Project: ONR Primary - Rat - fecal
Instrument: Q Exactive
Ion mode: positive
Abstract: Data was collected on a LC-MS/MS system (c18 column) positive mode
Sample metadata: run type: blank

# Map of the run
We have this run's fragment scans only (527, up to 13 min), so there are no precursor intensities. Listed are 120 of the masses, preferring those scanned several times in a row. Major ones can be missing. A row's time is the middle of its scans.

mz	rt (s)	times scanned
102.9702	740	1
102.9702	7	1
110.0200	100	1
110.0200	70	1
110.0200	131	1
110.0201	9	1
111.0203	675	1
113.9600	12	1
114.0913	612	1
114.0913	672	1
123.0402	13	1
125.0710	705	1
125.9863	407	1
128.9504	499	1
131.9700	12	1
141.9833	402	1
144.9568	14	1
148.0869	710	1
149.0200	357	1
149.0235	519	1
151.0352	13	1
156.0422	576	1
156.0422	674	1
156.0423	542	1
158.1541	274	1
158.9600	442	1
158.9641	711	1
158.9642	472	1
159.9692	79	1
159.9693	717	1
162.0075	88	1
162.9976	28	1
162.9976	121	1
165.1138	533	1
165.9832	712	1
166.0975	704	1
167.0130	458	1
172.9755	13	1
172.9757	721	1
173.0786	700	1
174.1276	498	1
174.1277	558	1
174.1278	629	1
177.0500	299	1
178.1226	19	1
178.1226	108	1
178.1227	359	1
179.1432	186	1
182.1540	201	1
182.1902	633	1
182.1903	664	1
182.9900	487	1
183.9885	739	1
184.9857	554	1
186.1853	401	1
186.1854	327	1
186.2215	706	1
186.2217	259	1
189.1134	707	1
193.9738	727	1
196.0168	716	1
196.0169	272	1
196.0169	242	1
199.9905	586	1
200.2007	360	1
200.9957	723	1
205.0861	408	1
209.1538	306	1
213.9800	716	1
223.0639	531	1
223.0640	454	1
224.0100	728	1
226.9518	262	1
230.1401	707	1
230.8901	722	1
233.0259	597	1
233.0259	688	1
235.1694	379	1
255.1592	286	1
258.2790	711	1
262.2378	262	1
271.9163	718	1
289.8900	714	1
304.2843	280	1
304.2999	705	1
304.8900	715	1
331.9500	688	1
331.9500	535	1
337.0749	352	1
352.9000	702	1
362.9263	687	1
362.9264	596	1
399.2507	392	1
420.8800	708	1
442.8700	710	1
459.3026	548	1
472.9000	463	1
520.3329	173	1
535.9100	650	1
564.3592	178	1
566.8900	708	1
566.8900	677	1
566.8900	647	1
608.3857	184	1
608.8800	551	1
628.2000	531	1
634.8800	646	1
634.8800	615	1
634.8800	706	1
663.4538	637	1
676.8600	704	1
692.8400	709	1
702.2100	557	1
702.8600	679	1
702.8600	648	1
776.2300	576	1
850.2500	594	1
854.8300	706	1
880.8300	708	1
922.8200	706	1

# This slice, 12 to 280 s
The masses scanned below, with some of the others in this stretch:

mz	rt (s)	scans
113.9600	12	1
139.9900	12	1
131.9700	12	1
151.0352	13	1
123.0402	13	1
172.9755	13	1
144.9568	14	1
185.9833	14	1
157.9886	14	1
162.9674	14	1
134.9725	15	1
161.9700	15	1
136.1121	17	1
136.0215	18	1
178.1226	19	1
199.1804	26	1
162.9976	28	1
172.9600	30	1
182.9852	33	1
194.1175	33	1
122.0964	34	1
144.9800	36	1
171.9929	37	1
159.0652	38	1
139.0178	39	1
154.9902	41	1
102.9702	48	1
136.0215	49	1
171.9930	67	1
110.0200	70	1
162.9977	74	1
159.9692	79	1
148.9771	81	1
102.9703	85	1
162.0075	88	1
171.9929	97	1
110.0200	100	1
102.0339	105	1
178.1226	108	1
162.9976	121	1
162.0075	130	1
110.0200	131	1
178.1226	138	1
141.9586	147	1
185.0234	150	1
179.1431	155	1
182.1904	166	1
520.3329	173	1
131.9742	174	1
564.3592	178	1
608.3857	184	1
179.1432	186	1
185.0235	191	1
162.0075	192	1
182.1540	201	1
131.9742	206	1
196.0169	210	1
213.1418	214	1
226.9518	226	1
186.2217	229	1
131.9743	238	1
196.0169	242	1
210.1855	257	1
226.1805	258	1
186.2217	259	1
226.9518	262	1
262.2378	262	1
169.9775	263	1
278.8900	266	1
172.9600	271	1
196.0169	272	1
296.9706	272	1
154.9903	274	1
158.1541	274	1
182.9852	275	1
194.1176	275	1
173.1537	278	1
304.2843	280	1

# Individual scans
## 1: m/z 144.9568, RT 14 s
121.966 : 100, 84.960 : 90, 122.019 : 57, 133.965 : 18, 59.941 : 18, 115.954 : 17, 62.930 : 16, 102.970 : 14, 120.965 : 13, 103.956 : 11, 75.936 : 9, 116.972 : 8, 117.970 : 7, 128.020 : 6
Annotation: Likely inorganic or metal-containing ion.

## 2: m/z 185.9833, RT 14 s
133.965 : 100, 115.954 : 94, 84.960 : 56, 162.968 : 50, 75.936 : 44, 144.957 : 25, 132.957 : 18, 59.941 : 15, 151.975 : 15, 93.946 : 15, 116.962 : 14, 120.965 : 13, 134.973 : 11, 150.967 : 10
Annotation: Likely inorganic or metal-containing ion.

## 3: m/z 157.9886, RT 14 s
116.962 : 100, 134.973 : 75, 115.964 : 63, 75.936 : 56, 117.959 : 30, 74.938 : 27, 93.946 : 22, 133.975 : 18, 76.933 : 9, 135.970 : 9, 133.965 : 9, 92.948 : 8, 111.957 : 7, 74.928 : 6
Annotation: Likely inorganic or metal-containing ion.

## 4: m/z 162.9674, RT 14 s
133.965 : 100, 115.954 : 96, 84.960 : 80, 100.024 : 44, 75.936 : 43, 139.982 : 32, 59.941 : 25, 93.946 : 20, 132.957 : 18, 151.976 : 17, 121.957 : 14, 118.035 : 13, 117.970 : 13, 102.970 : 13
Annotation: Likely inorganic or metal-containing ion.

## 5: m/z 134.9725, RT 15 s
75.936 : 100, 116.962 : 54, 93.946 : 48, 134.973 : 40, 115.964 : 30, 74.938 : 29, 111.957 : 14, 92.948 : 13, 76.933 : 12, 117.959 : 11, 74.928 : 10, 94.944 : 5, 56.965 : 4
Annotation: Likely inorganic or metal-containing ion.

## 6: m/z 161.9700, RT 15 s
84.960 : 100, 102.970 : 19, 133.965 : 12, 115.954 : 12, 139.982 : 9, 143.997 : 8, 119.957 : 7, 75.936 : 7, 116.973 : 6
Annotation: Likely inorganic or metal-containing ion.

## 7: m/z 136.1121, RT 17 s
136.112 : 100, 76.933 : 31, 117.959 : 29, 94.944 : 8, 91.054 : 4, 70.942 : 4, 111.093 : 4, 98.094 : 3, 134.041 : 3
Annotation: Composition C9H14N+; not identified further.

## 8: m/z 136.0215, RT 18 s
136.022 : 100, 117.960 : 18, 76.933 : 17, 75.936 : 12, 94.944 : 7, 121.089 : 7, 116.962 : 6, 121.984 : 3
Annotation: Likely inorganic or metal-containing ion.

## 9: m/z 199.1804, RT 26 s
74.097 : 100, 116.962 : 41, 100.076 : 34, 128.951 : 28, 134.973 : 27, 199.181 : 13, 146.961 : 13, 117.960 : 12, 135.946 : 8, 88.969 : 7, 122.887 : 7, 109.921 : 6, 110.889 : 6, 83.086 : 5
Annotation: Tentative composition C11H23N2O+.
Possible structures for C11H22N2O [M+H]+ (probability): 3-cyclohexyl-1,1-diethylurea, CCN(CC)C(=O)NC1CCCCC1: 0.10; not listed: 0.90
Assigned peaks: 74.097 C4H12N+ loss of C7H11NO; 83.086 C6H11+ loss of C5H12N2O; 100.076 C5H10NO+ loss of C6H13N; 199.181 C11H23N2O+ precursor

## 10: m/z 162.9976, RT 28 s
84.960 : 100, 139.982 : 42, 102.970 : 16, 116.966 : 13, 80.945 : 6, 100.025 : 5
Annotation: Likely inorganic or metal-containing ion.

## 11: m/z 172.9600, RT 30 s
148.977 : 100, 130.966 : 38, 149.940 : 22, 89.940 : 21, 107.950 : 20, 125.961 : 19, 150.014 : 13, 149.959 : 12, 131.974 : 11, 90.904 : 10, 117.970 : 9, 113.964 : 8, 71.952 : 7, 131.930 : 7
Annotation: Likely inorganic or metal-containing ion.

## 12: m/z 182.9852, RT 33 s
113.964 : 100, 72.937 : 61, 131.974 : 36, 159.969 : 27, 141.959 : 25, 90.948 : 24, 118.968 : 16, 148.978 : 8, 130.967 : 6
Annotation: Likely inorganic or metal-containing ion.

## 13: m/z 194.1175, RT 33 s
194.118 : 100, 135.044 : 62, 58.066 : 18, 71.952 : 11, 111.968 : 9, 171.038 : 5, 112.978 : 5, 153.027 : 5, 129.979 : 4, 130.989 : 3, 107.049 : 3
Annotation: Likely formula C11H16NO2 ([M]+, ion C11H16NO2+).
Possible structures for C11H16NO2 [M]+ (probability): (4-carboxyphenyl)methyl-trimethylazanium, C[N+](C)(C)Cc1ccc(C(=O)O)cc1: 0.48; (3-carboxyphenyl)methyl-trimethylazanium, C[N+](C)(C)Cc1cccc(C(=O)O)c1: 0.03; not listed: 0.49
Assigned peaks: 58.066 C3H8N+ loss of C8H8O2; 107.049 C7H7O+ loss of C4H9NO; 135.044 C8H7O2+ loss of C3H9N; 194.118 C11H16NO2+ precursor

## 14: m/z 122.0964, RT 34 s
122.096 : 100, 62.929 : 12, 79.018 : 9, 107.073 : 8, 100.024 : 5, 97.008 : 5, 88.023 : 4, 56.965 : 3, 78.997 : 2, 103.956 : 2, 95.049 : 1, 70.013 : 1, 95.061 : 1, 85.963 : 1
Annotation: Composition C8H12N+; not identified further.

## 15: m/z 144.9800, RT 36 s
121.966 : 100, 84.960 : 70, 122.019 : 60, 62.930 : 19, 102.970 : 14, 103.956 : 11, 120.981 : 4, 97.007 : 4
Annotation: Likely inorganic or metal-containing ion.

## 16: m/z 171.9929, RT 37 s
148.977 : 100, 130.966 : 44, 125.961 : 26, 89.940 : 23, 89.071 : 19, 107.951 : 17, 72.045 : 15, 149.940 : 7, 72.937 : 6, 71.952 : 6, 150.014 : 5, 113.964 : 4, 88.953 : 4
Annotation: Likely inorganic or metal-containing ion.

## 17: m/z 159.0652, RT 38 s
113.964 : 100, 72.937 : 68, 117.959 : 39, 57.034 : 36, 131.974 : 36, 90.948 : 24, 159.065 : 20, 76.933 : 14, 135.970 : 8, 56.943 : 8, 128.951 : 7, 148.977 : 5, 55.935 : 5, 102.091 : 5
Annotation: Tentative composition C7H11O4+. Another ion of the same compound would help confirm this. Some main peaks are unassigned, so the spectrum may be mixed.

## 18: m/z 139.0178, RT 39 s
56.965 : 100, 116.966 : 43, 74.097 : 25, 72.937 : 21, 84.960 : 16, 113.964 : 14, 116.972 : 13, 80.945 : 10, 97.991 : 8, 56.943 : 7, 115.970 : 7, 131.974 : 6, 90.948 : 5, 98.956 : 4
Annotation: Likely inorganic or metal-containing ion.

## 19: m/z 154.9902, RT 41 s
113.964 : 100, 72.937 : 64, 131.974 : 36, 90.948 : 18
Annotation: Likely inorganic or metal-containing ion.

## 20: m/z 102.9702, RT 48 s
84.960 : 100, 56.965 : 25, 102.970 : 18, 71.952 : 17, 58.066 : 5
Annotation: Likely inorganic or metal-containing ion.

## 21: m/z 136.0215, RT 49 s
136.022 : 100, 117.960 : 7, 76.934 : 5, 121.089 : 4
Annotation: Likely inorganic or metal-containing ion. A better scan would help confirm this.

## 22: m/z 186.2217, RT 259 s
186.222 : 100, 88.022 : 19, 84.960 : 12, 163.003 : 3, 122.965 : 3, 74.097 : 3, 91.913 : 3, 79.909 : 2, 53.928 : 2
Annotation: Composition C12H28N+; not identified further.

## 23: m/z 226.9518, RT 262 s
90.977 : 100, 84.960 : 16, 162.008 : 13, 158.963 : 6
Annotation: Likely salt cluster ion.

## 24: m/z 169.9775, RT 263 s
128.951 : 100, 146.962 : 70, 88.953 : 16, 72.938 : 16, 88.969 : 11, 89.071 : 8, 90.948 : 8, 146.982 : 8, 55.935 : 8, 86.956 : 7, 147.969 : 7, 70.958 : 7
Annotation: Likely inorganic or metal-containing ion.

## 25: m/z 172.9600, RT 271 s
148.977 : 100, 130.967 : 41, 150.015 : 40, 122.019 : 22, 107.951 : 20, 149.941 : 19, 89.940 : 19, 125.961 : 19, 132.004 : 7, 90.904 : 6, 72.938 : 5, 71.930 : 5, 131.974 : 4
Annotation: Likely inorganic or metal-containing ion.

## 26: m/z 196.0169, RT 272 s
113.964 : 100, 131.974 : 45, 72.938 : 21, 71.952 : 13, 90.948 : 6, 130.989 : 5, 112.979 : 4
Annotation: Likely inorganic or metal-containing ion.

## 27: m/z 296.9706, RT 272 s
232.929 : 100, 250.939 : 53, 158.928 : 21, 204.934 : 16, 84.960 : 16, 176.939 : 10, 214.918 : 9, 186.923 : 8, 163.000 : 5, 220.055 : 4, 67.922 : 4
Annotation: Likely inorganic or metal-containing ion.

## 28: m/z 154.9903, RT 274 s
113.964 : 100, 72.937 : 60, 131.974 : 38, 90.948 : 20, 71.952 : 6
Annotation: Likely inorganic or metal-containing ion.

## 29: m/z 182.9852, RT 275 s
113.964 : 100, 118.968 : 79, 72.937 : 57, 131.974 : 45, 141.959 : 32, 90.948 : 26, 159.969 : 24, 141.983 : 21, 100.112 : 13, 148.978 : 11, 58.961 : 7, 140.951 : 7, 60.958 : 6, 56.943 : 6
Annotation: Likely inorganic or metal-containing ion.

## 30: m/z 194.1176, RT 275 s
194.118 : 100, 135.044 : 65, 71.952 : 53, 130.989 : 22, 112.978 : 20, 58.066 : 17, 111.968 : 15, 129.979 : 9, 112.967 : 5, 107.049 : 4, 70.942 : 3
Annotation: Likely formula C11H16NO2 ([M]+, ion C11H16NO2+).

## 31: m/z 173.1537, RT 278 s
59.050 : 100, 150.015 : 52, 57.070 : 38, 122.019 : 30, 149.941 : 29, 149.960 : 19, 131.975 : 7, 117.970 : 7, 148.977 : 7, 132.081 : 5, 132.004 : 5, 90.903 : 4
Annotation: Tentatively Heptanal propyleneglycol acetal, CCCCCCC1OCC(C)O1 (C10H20O2, [M+H]+).
Possible structures for C10H20O2 [M+H]+ (probability): Heptanal propyleneglycol acetal, CCCCCCC1OCC(C)O1: 0.64; not listed: 0.36
Assigned peaks: 57.070 C4H9+ loss of C6H12O2; 59.050 C3H7O+ loss of C7H14O

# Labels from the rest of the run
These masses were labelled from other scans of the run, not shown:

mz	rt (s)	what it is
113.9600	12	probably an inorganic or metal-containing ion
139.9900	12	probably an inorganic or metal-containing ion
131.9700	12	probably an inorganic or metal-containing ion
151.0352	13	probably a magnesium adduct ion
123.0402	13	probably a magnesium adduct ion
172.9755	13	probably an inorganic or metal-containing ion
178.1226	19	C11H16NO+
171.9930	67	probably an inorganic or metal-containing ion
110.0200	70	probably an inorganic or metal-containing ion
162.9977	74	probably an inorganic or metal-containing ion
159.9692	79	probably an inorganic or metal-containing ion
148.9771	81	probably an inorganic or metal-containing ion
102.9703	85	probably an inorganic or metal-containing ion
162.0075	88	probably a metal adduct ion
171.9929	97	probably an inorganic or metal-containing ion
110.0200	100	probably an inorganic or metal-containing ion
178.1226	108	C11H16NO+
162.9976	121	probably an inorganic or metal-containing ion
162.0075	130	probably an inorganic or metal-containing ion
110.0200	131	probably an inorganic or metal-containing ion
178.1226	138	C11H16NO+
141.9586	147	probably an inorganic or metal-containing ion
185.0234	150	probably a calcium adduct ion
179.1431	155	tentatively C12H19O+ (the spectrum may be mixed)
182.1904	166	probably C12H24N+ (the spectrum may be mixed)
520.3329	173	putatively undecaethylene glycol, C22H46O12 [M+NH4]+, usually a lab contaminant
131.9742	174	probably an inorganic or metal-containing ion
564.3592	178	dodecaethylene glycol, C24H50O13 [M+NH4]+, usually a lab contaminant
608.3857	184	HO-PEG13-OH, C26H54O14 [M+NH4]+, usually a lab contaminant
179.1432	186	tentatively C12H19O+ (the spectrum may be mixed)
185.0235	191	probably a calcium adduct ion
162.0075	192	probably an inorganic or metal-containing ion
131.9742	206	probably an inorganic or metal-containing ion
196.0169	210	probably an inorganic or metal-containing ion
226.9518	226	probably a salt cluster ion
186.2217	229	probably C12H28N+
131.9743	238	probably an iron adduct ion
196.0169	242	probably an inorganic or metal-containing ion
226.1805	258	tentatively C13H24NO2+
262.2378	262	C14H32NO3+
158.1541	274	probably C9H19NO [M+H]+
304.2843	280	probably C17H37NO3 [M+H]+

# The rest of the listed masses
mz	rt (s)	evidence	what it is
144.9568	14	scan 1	probably an inorganic or metal-containing ion
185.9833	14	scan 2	probably an inorganic or metal-containing ion
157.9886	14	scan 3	probably an inorganic or metal-containing ion
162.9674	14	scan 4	probably an inorganic or metal-containing ion
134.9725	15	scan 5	probably an inorganic or metal-containing ion
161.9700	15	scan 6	probably an inorganic or metal-containing ion
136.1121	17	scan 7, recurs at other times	probably C9H14N+ (perhaps background, or a peak's tail)
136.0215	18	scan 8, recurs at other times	probably an inorganic or metal-containing ion (perhaps background, or a peak's tail)
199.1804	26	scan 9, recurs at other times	tentatively C11H23N2O+ (perhaps background, or a peak's tail)
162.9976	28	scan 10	probably an inorganic or metal-containing ion
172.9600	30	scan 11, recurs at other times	probably an inorganic or metal-containing ion (perhaps background, or a peak's tail)
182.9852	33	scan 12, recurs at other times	probably an inorganic or metal-containing ion (perhaps background, or a peak's tail)
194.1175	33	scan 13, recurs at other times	probably C11H16NO2 [M]+ (perhaps background, or a peak's tail)
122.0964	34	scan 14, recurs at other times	probably C8H12N+ (perhaps background, or a peak's tail)
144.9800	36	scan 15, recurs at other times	probably an inorganic or metal-containing ion (perhaps background, or a peak's tail)
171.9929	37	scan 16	probably an inorganic or metal-containing ion
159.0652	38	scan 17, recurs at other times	tentatively C7H11O4+ (the spectrum may be mixed) (perhaps background, or a peak's tail)
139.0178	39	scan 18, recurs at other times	probably an inorganic or metal-containing ion (perhaps background, or a peak's tail)
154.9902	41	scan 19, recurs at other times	probably an inorganic or metal-containing ion (perhaps background, or a peak's tail)
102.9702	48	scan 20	probably an inorganic or metal-containing ion
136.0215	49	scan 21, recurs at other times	probably an inorganic or metal-containing ion (perhaps background, or a peak's tail)
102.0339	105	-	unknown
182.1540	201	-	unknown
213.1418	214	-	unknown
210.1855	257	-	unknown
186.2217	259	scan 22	probably C12H28N+
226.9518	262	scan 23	probably a salt cluster ion
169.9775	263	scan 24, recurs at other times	probably an inorganic or metal-containing ion (perhaps background, or a peak's tail)
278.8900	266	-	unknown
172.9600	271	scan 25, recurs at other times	probably an inorganic or metal-containing ion (perhaps background, or a peak's tail)
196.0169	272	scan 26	probably an inorganic or metal-containing ion
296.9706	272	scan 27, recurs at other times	probably an inorganic or metal-containing ion (perhaps background, or a peak's tail)
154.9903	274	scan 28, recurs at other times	probably an inorganic or metal-containing ion (perhaps background, or a peak's tail)
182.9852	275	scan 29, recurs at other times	probably an inorganic or metal-containing ion (perhaps background, or a peak's tail)
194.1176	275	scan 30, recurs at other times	probably C11H16NO2 [M]+ (perhaps background, or a peak's tail)
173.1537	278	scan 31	tentatively Heptanal propyleneglycol acetal, C10H20O2 [M+H]+